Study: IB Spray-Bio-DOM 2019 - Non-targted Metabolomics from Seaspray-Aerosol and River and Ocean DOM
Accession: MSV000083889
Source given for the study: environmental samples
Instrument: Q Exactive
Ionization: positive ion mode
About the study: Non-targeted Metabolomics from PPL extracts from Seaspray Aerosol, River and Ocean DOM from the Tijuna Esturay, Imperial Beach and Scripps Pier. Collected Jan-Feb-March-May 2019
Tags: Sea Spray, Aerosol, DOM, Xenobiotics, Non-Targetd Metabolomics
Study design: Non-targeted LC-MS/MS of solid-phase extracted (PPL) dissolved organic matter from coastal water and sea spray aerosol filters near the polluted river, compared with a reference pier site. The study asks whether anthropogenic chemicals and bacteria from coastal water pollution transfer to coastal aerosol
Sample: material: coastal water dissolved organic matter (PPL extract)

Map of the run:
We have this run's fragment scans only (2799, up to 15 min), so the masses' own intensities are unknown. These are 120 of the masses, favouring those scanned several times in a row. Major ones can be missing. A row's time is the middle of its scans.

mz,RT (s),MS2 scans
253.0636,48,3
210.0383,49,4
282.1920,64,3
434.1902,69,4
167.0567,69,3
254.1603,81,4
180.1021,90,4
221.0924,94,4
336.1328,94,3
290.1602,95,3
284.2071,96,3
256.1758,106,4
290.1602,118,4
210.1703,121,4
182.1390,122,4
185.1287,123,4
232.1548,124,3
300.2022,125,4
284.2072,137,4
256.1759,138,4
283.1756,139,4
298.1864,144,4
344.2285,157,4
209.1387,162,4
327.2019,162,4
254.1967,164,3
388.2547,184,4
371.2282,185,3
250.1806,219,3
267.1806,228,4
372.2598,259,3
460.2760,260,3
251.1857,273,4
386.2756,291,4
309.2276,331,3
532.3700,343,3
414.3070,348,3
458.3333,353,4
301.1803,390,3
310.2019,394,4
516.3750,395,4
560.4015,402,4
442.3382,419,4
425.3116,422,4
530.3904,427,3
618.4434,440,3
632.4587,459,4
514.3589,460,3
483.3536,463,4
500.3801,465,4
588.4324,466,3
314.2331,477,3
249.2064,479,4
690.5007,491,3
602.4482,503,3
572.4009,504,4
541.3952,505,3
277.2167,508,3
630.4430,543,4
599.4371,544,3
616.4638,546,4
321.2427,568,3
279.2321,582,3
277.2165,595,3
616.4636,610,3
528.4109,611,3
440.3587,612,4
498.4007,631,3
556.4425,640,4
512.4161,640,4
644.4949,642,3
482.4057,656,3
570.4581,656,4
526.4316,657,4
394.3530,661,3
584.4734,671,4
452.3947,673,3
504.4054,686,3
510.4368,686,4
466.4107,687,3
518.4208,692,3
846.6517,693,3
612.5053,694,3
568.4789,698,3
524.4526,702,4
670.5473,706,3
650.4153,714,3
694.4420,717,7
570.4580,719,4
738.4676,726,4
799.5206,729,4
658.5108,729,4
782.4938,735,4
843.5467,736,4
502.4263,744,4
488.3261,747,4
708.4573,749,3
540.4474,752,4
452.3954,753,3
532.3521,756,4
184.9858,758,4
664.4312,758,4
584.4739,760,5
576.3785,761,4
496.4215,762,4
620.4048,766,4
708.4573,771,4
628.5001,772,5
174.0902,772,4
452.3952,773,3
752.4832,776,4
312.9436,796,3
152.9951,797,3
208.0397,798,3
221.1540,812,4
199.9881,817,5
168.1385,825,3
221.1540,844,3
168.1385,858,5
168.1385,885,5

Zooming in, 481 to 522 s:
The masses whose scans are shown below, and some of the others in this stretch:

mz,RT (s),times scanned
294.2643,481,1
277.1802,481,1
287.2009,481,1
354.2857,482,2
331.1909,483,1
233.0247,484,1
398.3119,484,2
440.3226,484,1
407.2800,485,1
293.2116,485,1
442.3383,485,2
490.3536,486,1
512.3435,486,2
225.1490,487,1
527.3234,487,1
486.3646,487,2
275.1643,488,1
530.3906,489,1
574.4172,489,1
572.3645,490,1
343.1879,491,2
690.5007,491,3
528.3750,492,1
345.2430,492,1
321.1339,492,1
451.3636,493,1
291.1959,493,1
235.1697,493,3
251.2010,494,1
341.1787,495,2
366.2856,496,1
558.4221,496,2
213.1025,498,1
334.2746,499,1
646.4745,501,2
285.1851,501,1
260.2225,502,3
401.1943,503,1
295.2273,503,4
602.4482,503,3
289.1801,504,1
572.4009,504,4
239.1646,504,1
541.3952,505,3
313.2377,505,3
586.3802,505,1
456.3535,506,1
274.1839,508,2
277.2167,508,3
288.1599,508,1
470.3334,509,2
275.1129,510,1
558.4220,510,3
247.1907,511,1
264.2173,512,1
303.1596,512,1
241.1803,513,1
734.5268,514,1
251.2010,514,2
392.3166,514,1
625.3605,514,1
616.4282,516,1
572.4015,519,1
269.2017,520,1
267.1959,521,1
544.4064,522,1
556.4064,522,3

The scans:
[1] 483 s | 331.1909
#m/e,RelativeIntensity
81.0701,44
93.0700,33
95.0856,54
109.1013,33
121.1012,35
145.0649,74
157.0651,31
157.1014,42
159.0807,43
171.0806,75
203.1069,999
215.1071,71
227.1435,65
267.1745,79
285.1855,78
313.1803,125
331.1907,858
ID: Likely 15-Hydroxy-7-oxodehydroabietic acid, CC(C)(O)c1ccc2c(c1)C(=O)CC1C(C)(C(=O)O)CCCC21C or a close isomer (C20H26O4, [M+H]+). Confidence 0.78. Likely class: Prenol lipids.
Peak assignments:
331.1907: C20H27O4+ (precursor)
313.1803: C20H25O3+
285.1855: C19H25O2+
267.1745: C19H23O+
227.1435: C16H19O+
215.1071: C14H15O2+
203.1069: C13H15O2+
171.0806: C12H11O+
159.0807: C11H11O+
157.1014: C12H13+
145.0649: C10H9O+
95.0856: C7H11+
81.0701: C6H9+
Candidates for C20H26O4 [M+H]+, with the chance of each:
15-Hydroxy-7-oxodehydroabietic acid, CC(C)(O)c1ccc2c(c1)C(=O)CC1C(C)(C(=O)O)CCCC21C 43%
C=C1C(=O)C23CCC4C(C)(C(=O)O)CCCC4(C)C2=CCC1(O)C3 4%
none of these 53%

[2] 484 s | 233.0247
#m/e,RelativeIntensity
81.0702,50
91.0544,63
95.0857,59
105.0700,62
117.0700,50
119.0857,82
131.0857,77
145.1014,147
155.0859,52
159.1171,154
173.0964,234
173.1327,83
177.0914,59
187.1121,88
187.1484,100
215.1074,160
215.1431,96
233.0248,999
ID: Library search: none. No confident formula. Small ions: 81.0702 C6H9+.

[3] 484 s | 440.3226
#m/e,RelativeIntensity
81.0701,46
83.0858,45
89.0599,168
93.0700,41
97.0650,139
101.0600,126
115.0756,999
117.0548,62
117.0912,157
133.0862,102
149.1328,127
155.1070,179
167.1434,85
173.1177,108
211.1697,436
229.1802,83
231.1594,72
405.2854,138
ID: C21H46NO8+; most likely C21H42O8 as [M+NH4]+. No structure assigned. Confidence 0.93.
Peak assignments:
405.2854: C21H41O7+
231.1594: C12H23O4+
229.1802: C13H25O3+
211.1697: C13H23O2+
173.1177: C9H17O3+
167.1434: C11H19O+
155.1070: C9H15O2+
149.1328: C11H17+
117.0912: C6H13O2+
117.0548: C5H9O3+
115.0756: C6H11O2+
101.0600: C5H9O2+
97.0650: C6H9O+
93.0700: C7H9+
89.0599: C4H9O2+
83.0858: C6H11+
81.0701: C6H9+

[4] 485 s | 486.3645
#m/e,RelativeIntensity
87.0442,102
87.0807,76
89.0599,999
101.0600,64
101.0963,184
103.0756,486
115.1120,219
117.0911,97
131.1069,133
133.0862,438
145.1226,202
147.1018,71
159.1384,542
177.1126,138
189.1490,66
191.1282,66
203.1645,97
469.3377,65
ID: C23H52NO9+; most likely C23H48O9 as [M+NH4]+. No structure assigned. Confidence 0.98.
Peak assignments:
469.3377: C23H49O9+
203.1645: C11H23O3+
191.1282: C9H19O4+
189.1490: C10H21O3+
177.1126: C8H17O4+
159.1384: C9H19O2+
147.1018: C7H15O3+
145.1226: C8H17O2+
131.1069: C7H15O2+
117.0911: C6H13O2+
115.1120: C7H15O+
103.0756: C5H11O2+
101.0963: C6H13O+
101.0600: C5H9O2+
89.0599: C4H9O2+
87.0807: C5H11O+
87.0442: C4H7O2+

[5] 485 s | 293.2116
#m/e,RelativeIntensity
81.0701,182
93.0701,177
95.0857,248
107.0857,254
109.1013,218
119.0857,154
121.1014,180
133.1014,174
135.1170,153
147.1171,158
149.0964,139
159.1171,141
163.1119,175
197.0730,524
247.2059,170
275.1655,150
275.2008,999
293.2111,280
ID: Composition C18H29O3+; not identified further. Confidence 1.00. Likely class: Fatty Acyls.
Peak assignments:
293.2111: C18H29O3+ (precursor)
275.2008: C18H27O2+
247.2059: C17H27O+
163.1119: C11H15O+
159.1171: C12H15+
149.0964: C10H13O+
147.1171: C11H15+
135.1170: C10H15+
121.1014: C9H13+
119.0857: C9H11+
109.1013: C8H13+
107.0857: C8H11+
95.0857: C7H11+
93.0701: C7H9+
81.0701: C6H9+

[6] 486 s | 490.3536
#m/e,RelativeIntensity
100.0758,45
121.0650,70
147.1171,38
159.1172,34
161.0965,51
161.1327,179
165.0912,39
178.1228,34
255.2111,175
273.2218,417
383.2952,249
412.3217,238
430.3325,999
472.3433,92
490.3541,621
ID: Composition C29H48NO5+; not identified further. Confidence 0.99. Likely class: Steroids and steroid derivatives.
Peak assignments:
490.3541: C29H48NO5+ (precursor)
472.3433: C29H46NO4+
430.3325: C27H44NO3+
412.3217: C27H42NO2+
383.2952: C26H39O2+
273.2218: C19H29O+
255.2111: C19H27+
161.1327: C12H17+
161.0965: C11H13O+
121.0650: C8H9O+
100.0758: C5H10NO+

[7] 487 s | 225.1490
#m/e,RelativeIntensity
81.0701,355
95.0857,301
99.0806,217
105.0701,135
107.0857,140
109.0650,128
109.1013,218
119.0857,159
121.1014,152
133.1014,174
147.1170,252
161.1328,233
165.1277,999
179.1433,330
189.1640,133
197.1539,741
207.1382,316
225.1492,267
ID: Composition C13H21O3+; not identified further. Confidence 1.00.
Peak assignments:
225.1492: C13H21O3+ (precursor)
207.1382: C13H19O2+
197.1539: C12H21O2+
179.1433: C12H19O+
165.1277: C11H17O+
161.1328: C12H17+
147.1170: C11H15+
121.1014: C9H13+
119.0857: C9H11+
109.1013: C8H13+
109.0650: C7H9O+
107.0857: C8H11+
105.0701: C8H9+
99.0806: C6H11O+
95.0857: C7H11+
81.0701: C6H9+

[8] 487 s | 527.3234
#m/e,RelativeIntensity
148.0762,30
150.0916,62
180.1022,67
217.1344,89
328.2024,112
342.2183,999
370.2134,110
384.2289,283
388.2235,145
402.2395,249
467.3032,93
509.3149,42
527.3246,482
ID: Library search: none. Tentative formulas, best first: C29H43N4O5+, score 0.57. Assuming C29H43N4O5+: assigned product ions: 467.3032 C27H39N4O3+, 402.2395 C22H32N3O4+, 388.2235 C21H30N3O4+, 384.2289 C22H30N3O3+, 370.2134 C21H28N3O3+, 342.2183 C20H28N3O2+, 328.2024 C19H26N3O2+, 217.1344 C13H17N2O+, 180.1022 C10H14NO2+, 150.0916 C9H12NO+.

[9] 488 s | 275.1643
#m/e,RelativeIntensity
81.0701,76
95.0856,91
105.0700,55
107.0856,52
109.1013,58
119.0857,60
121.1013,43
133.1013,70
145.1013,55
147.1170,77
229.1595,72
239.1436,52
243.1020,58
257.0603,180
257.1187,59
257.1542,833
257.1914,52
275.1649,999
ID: Composition C17H23O3+; not identified further. Confidence 0.99.
Peak assignments:
275.1649: C17H23O3+ (precursor)
257.1542: C17H21O2+
239.1436: C17H19O+
229.1595: C16H21O+
147.1170: C11H15+
145.1013: C11H13+
121.1013: C9H13+
119.0857: C9H11+
109.1013: C8H13+
107.0856: C8H11+
105.0700: C8H9+
95.0856: C7H11+
81.0701: C6H9+

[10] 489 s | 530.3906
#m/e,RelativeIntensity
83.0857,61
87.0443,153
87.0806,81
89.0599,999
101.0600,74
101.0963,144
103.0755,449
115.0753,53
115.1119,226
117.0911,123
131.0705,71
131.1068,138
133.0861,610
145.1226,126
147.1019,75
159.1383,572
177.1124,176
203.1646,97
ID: C25H56NO10+; most likely C25H52O10 as [M+NH4]+. No structure assigned. Confidence 0.94. Likely class: Organooxygen compounds.
Peak assignments:
203.1646: C11H23O3+
177.1124: C8H17O4+
159.1383: C9H19O2+
147.1019: C7H15O3+
145.1226: C8H17O2+
131.1068: C7H15O2+
131.0705: C6H11O3+
117.0911: C6H13O2+
115.1119: C7H15O+
115.0753: C6H11O2+
103.0755: C5H11O2+
101.0963: C6H13O+
101.0600: C5H9O2+
89.0599: C4H9O2+
87.0806: C5H11O+
87.0443: C4H7O2+
83.0857: C6H11+

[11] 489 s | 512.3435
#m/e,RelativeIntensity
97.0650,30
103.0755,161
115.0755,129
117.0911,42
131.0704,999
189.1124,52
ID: Best ion formula, uncertain: C24H50NO10+. Confidence 0.59.
Peak assignments:
189.1124: C9H17O4+
131.0704: C6H11O3+
117.0911: C6H13O2+
115.0755: C6H11O2+
103.0755: C5H11O2+

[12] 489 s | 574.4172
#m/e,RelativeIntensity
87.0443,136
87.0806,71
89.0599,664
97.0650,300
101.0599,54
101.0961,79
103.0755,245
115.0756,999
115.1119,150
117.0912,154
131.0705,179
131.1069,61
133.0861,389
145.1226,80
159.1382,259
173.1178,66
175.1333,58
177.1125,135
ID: C27H60NO11+; most likely C27H56O11 as [M+NH4]+. No structure assigned. Confidence 0.95. Likely class: Organooxygen compounds.
Peak assignments:
177.1125: C8H17O4+
175.1333: C9H19O3+
173.1178: C9H17O3+
159.1382: C9H19O2+
145.1226: C8H17O2+
131.1069: C7H15O2+
131.0705: C6H11O3+
117.0912: C6H13O2+
115.1119: C7H15O+
115.0756: C6H11O2+
103.0755: C5H11O2+
101.0961: C6H13O+
101.0599: C5H9O2+
97.0650: C6H9O+
89.0599: C4H9O2+
87.0806: C5H11O+
87.0443: C4H7O2+

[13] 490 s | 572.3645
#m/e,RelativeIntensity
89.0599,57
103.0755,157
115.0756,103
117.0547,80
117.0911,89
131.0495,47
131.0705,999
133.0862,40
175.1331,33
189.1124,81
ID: C26H54NO12+; most likely C26H50O12 as [M+NH4]+. No structure assigned. Confidence 0.96.
Peak assignments:
189.1124: C9H17O4+
131.0705: C6H11O3+
131.0495: C9H7O+
117.0911: C6H13O2+
117.0547: C5H9O3+
115.0756: C6H11O2+
103.0755: C5H11O2+
89.0599: C4H9O2+

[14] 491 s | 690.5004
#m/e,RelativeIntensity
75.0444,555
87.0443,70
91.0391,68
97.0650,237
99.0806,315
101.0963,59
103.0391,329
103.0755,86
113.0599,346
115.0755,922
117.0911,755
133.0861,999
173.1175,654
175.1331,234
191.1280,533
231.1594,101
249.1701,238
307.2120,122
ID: C33H72NO13+; most likely C33H68O13 as [M+NH4]+. No structure assigned. Confidence 0.84.
Peak assignments:
307.2120: C15H31O6+
249.1701: C12H25O5+
231.1594: C12H23O4+
191.1280: C9H19O4+
175.1331: C9H19O3+
173.1175: C9H17O3+
117.0911: C6H13O2+
115.0755: C6H11O2+
113.0599: C6H9O2+
103.0755: C5H11O2+
103.0391: C4H7O3+
101.0963: C6H13O+
99.0806: C6H11O+
97.0650: C6H9O+
91.0391: C3H7O3+
87.0443: C4H7O2+
75.0444: C3H7O2+

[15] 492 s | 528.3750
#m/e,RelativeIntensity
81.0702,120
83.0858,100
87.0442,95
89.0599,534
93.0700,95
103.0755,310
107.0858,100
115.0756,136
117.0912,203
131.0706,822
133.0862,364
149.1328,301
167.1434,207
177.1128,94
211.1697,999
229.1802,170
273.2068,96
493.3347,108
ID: C25H54NO10+; most likely C25H50O10 as [M+NH4]+. No structure assigned. Confidence 0.95.
Peak assignments:
273.2068: C15H29O4+
229.1802: C13H25O3+
211.1697: C13H23O2+
177.1128: C8H17O4+
167.1434: C11H19O+
149.1328: C11H17+
131.0706: C6H11O3+
117.0912: C6H13O2+
115.0756: C6H11O2+
107.0858: C8H11+
103.0755: C5H11O2+
93.0700: C7H9+
89.0599: C4H9O2+
87.0442: C4H7O2+
83.0858: C6H11+
81.0702: C6H9+

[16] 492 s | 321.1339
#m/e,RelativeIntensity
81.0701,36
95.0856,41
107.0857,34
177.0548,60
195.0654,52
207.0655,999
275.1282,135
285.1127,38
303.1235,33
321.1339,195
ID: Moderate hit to mycophenolic acid, COc1c(C)c2c(c(O)c1CC=C(C)CCC(=O)O)C(=O)OC2; C17H20O6 as [M+H]+. The formula is firmer than the structure. Compound class: Isocoumarans.
Peak assignments:
321.1339: C17H21O6+ (precursor)
303.1235: C17H19O5+
285.1127: C17H17O4+
275.1282: C16H19O4+
207.0655: C11H11O4+
195.0654: C10H11O4+
177.0548: C10H9O3+
81.0701: C6H9+

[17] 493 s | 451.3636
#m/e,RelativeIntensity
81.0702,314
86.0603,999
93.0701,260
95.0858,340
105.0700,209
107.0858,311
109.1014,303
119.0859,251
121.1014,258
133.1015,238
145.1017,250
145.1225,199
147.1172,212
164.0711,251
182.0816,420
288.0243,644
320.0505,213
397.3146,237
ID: Best ion formula, uncertain: C24H51O7+. This ion alone may not settle the call. Confidence 0.85.
Peak assignments:
147.1172: C11H15+
145.1225: C8H17O2+
145.1017: C11H13+
121.1014: C9H13+
119.0859: C9H11+
109.1014: C8H13+
107.0858: C8H11+
105.0700: C8H9+
95.0858: C7H11+
93.0701: C7H9+
81.0702: C6H9+

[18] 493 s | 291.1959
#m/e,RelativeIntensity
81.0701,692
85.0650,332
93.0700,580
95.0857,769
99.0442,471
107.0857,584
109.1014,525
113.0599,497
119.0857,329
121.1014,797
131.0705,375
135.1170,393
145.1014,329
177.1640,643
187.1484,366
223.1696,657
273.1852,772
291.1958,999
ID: Composition C18H27O3+; not identified further. Confidence 0.99.
Peak assignments:
291.1958: C18H27O3+ (precursor)
273.1852: C18H25O2+
223.1696: C14H23O2+
187.1484: C14H19+
177.1640: C13H21+
145.1014: C11H13+
135.1170: C10H15+
131.0705: C6H11O3+
121.1014: C9H13+
119.0857: C9H11+
113.0599: C6H9O2+
109.1014: C8H13+
107.0857: C8H11+
99.0442: C5H7O2+
95.0857: C7H11+
93.0700: C7H9+
85.0650: C5H9O+
81.0701: C6H9+

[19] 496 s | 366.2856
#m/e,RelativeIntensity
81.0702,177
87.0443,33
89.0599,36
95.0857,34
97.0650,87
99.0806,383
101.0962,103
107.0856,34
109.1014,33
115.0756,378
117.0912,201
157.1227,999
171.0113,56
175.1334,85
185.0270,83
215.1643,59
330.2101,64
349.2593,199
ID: C18H40NO6+; most likely C18H36O6 as [M+NH4]+. No structure assigned. Confidence 0.89.
Peak assignments:
349.2593: C18H37O6+
175.1334: C9H19O3+
157.1227: C9H17O2+
117.0912: C6H13O2+
115.0756: C6H11O2+
101.0962: C6H13O+
99.0806: C6H11O+
97.0650: C6H9O+
81.0702: C6H9+
Candidates for C18H36O6 [M+NH4]+, with the chance of each:
CC1COC(C)COC(C)COC(C)COC(C)COC(C)CO1 7%
1,5,9,13,17,21-hexaoxacyclotetracosane, C1COCCCOCCCOCCCOCCCOCCCOC1 4%
C=CCOCC(C)OCC(C)OCC(C)OCC(C)OCC(C)O 4%
none of these 85%

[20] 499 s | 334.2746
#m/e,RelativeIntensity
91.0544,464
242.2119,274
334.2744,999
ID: C21H36NO2+; most likely C21H36NO2 as [M]+. No structure assigned. Confidence 0.94.
Peak assignments:
334.2744: C21H36NO2+ (precursor)
242.2119: C14H28NO2+
91.0544: C7H7+
Candidates for C21H36NO2 [M]+, with the chance of each:
C[N+](C)(CCCCCCCCCCCC(=O)O)Cc1ccccc1 (in silico) 23%
none of these 77%

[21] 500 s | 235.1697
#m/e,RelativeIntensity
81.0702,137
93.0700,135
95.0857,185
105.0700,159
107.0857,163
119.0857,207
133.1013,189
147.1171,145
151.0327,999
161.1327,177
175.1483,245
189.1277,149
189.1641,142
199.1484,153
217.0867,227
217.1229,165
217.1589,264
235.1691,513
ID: Composition C15H23O2+; not identified further. Confidence 0.92.
Peak assignments:
235.1691: C15H23O2+ (precursor)
217.1589: C15H21O+
199.1484: C15H19+
189.1641: C14H21+
189.1277: C13H17O+
175.1483: C13H19+
161.1327: C12H17+
147.1171: C11H15+
119.0857: C9H11+
107.0857: C8H11+
105.0700: C8H9+
95.0857: C7H11+
93.0700: C7H9+
81.0702: C6H9+

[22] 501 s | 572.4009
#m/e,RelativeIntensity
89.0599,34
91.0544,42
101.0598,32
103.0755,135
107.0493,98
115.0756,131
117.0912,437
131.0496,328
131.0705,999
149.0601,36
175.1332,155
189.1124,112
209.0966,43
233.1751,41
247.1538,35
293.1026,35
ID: C27H58NO11+; most likely C27H54O11 as [M+NH4]+. No structure assigned. Confidence 0.94. Likely class: Organooxygen compounds.
Peak assignments:
233.1751: C12H25O4+
209.0966: C15H13O+
189.1124: C9H17O4+
175.1332: C9H19O3+
131.0705: C6H11O3+
131.0496: C9H7O+
117.0912: C6H13O2+
115.0756: C6H11O2+
107.0493: C7H7O+
103.0755: C5H11O2+
91.0544: C7H7+
Candidates for C27H54O11 [M+NH4]+, with the chance of each:
CC(O)COC(C)COC(C)COC(C)COC(C)COC(C)COC(C)COC(C)COC(C)C(=O)O (in silico) 21%
CC(O)COC(C)COC(C)COC(C)C(=O)OC(C)COC(C)COC(C)COC(C)COC(C)CO 6%
CC(O)COC(C)COC(C)COC(C)COC(C)COC(C)COC(C)COC(C)COCCC(=O)O 4%
none of these 69%

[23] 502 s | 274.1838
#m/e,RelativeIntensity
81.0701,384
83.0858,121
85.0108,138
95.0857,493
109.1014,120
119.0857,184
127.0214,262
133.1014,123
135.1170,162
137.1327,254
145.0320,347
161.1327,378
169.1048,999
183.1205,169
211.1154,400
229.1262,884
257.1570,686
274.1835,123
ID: Composition C14H28NO2S+; not identified further. Confidence 0.93.
Peak assignments:
274.1835: C14H28NO2S+ (precursor)
257.1570: C14H25O2S+
229.1262: C12H21O2S+
211.1154: C12H19OS+
183.1205: C11H19S+
169.1048: C10H17S+
161.1327: C12H17+
145.0320: C6H9O2S+
137.1327: C10H17+
135.1170: C10H15+
127.0214: C6H7OS+
119.0857: C9H11+
109.1014: C8H13+
95.0857: C7H11+
85.0108: C4H5S+
83.0858: C6H11+
81.0701: C6H9+

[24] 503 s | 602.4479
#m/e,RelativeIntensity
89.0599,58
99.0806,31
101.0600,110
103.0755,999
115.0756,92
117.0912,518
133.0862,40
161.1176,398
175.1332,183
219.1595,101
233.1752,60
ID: C29H64NO11+; most likely C29H60O11 as [M+NH4]+. No structure assigned. Confidence 0.98.
Peak assignments:
233.1752: C12H25O4+
219.1595: C11H23O4+
175.1332: C9H19O3+
161.1176: C8H17O3+
117.0912: C6H13O2+
115.0756: C6H11O2+
103.0755: C5H11O2+
101.0600: C5H9O2+
89.0599: C4H9O2+

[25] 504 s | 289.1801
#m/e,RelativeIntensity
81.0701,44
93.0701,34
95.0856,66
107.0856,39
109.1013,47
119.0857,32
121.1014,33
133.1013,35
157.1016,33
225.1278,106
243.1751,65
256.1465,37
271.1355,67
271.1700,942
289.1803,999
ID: Composition C18H25O3+; not identified further. Confidence 0.99.
Peak assignments:
289.1803: C18H25O3+ (precursor)
271.1700: C18H23O2+
243.1751: C17H23O+
225.1278: C16H17O+
109.1013: C8H13+
107.0856: C8H11+
95.0856: C7H11+
81.0701: C6H9+

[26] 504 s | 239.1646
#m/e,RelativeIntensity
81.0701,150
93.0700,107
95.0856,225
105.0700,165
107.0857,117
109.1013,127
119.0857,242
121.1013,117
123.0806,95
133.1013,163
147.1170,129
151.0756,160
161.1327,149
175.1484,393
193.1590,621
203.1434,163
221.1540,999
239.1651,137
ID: Composition C14H23O3+; not identified further. Confidence 1.00.
Peak assignments:
239.1651: C14H23O3+ (precursor)
221.1540: C14H21O2+
203.1434: C14H19O+
193.1590: C13H21O+
175.1484: C13H19+
161.1327: C12H17+
151.0756: C9H11O2+
147.1170: C11H15+
123.0806: C8H11O+
121.1013: C9H13+
119.0857: C9H11+
109.1013: C8H13+
107.0857: C8H11+
105.0700: C8H9+
95.0856: C7H11+
93.0700: C7H9+
81.0701: C6H9+

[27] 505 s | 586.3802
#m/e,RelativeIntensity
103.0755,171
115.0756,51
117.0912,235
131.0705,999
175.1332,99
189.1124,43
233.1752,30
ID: C27H56NO12+; most likely C27H52O12 as [M+NH4]+. No structure assigned. Confidence 0.96. Likely class: Carboxylic acids and derivatives.
Peak assignments:
189.1124: C9H17O4+
175.1332: C9H19O3+
131.0705: C6H11O3+
117.0912: C6H13O2+
115.0756: C6H11O2+
103.0755: C5H11O2+

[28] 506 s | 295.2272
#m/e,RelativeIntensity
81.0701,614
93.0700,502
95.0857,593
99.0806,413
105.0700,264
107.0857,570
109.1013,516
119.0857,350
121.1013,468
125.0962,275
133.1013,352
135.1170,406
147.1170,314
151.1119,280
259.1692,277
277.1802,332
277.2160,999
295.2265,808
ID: Composition C18H31O3+; not identified further. Confidence 1.00.
Peak assignments:
295.2265: C18H31O3+ (precursor)
277.2160: C18H29O2+
151.1119: C10H15O+
147.1170: C11H15+
135.1170: C10H15+
125.0962: C8H13O+
121.1013: C9H13+
119.0857: C9H11+
109.1013: C8H13+
107.0857: C8H11+
105.0700: C8H9+
99.0806: C6H11O+
95.0857: C7H11+
93.0700: C7H9+
81.0701: C6H9+

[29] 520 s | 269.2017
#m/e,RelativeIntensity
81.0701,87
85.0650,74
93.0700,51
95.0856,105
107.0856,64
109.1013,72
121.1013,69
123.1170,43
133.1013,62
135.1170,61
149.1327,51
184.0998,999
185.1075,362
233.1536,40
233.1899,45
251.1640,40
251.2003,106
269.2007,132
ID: Likely 6PPD, CC(C)CC(C)Nc1ccc(Nc2ccccc2)cc1 (C18H24N2, [M+H]+). Confidence 0.78. Likely class: Organonitrogen compounds.
Peak assignments:
269.2007: C18H25N2+ (precursor)
185.1075: C12H13N2+
184.0998: C12H12N2+•
149.1327: C11H17+
135.1170: C10H15+
123.1170: C9H15+
121.1013: C9H13+
109.1013: C8H13+
107.0856: C8H11+
95.0856: C7H11+
93.0700: C7H9+
81.0701: C6H9+
Candidates for C18H24N2 [M+H]+, with the chance of each:
6PPD, CC(C)CC(C)Nc1ccc(Nc2ccccc2)cc1 78%
4-N-(3-methylpentan-2-yl)-1-N-phenylbenzene-1,4-diamine, CCC(C)C(C)Nc1ccc(Nc2ccccc2)cc1 12%
N-(4-Methylpentan-2-yl)-N-phenylbenzene-1,4-diamine, CC(C)CC(C)N(c1ccccc1)c1ccc(N)cc1 5%
none of these 5%

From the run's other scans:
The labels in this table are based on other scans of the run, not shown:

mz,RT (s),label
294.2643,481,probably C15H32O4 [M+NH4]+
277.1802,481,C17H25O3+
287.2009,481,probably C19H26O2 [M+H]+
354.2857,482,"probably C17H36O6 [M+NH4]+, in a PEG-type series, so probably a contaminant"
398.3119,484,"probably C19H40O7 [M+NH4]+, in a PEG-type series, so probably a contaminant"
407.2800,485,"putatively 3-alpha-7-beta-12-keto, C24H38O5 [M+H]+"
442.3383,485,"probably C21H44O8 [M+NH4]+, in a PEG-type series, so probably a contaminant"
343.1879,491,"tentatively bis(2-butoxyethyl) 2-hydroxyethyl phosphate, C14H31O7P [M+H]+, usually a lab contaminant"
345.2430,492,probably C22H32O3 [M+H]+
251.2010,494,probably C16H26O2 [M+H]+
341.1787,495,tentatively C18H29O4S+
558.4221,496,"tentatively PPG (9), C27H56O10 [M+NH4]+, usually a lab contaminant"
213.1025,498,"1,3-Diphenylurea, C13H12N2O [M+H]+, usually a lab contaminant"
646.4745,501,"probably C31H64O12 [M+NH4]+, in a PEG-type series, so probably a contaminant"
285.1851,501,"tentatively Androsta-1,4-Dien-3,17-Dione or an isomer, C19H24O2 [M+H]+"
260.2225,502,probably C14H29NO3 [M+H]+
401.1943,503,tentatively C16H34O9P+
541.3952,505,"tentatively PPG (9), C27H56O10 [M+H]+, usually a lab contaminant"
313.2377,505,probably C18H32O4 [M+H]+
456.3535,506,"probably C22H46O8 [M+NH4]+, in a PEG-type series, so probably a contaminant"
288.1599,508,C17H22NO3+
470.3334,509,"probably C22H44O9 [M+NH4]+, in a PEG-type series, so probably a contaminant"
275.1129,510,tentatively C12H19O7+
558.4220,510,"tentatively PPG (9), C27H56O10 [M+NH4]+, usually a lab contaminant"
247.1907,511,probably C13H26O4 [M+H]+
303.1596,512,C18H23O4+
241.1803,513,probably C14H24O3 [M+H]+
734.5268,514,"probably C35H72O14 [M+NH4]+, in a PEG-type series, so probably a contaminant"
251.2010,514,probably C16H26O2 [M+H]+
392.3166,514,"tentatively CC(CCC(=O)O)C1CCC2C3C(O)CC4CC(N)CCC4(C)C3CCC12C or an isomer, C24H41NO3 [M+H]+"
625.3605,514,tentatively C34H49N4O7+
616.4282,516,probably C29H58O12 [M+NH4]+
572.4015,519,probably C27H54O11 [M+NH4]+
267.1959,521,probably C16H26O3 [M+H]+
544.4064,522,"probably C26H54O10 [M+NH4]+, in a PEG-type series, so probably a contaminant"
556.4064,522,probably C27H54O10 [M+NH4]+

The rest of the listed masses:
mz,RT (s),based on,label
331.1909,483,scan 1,"likely 15-Hydroxy-7-oxodehydroabietic acid or an isomer, C20H26O4 [M+H]+"
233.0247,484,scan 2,no label
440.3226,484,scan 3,probably C21H42O8 [M+NH4]+
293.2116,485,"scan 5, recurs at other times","C18H29O3+ (perhaps background, or a peak's tail)"
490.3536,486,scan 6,C29H48NO5+
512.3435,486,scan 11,tentatively C24H50NO10+
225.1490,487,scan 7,C13H21O3+
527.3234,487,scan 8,no label
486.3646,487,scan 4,"probably C23H48O9 [M+NH4]+, in a PEG-type series, so probably a contaminant"
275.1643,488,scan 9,C17H23O3+
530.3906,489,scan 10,"probably C25H52O10 [M+NH4]+, in a PEG-type series, so probably a contaminant"
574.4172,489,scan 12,"probably C27H56O11 [M+NH4]+, in a PEG-type series, so probably a contaminant"
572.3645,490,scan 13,probably C26H50O12 [M+NH4]+
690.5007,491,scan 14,"probably C33H68O13 [M+NH4]+, in a PEG-type series, so probably a contaminant"
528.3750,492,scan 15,probably C25H50O10 [M+NH4]+
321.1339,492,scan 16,"tentatively mycophenolic acid or an isomer, C17H20O6 [M+H]+"
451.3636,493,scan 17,tentatively C24H51O7+
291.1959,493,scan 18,C18H27O3+
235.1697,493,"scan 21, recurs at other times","C15H23O2+ (perhaps background, or a peak's tail)"
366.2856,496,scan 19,"probably C18H36O6 [M+NH4]+, in a PEG-type series, so probably a contaminant"
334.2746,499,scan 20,probably C21H36NO2 [M]+
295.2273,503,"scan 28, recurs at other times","C18H31O3+ (perhaps background, or a peak's tail)"
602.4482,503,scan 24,"probably C29H60O11 [M+NH4]+, in a PEG-type series, so probably a contaminant"
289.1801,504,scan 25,C18H25O3+
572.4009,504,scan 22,probably C27H54O11 [M+NH4]+
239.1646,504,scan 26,C14H23O3+
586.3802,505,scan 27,probably C27H52O12 [M+NH4]+
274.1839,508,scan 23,C14H28NO2S+
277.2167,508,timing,probably [M+H-2H2O]+ of the molecule that gives 313.2377 (C18H32O4)
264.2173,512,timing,probably [M+NH4]+ of the molecule that gives 247.1907 (C13H26O4)
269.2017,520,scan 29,"likely 6PPD, C18H24N2 [M+H]+, usually a lab contaminant"

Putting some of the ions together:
- At 505 s, 2 masses probably come from one molecule, C18H32O4: 313.2377 [M+H]+ and 277.2167 [M+H-2H2O]+.
- At 511 s, 2 masses probably come from one molecule, C13H26O4: 247.1907 [M+H]+ and 264.2173 [M+NH4]+.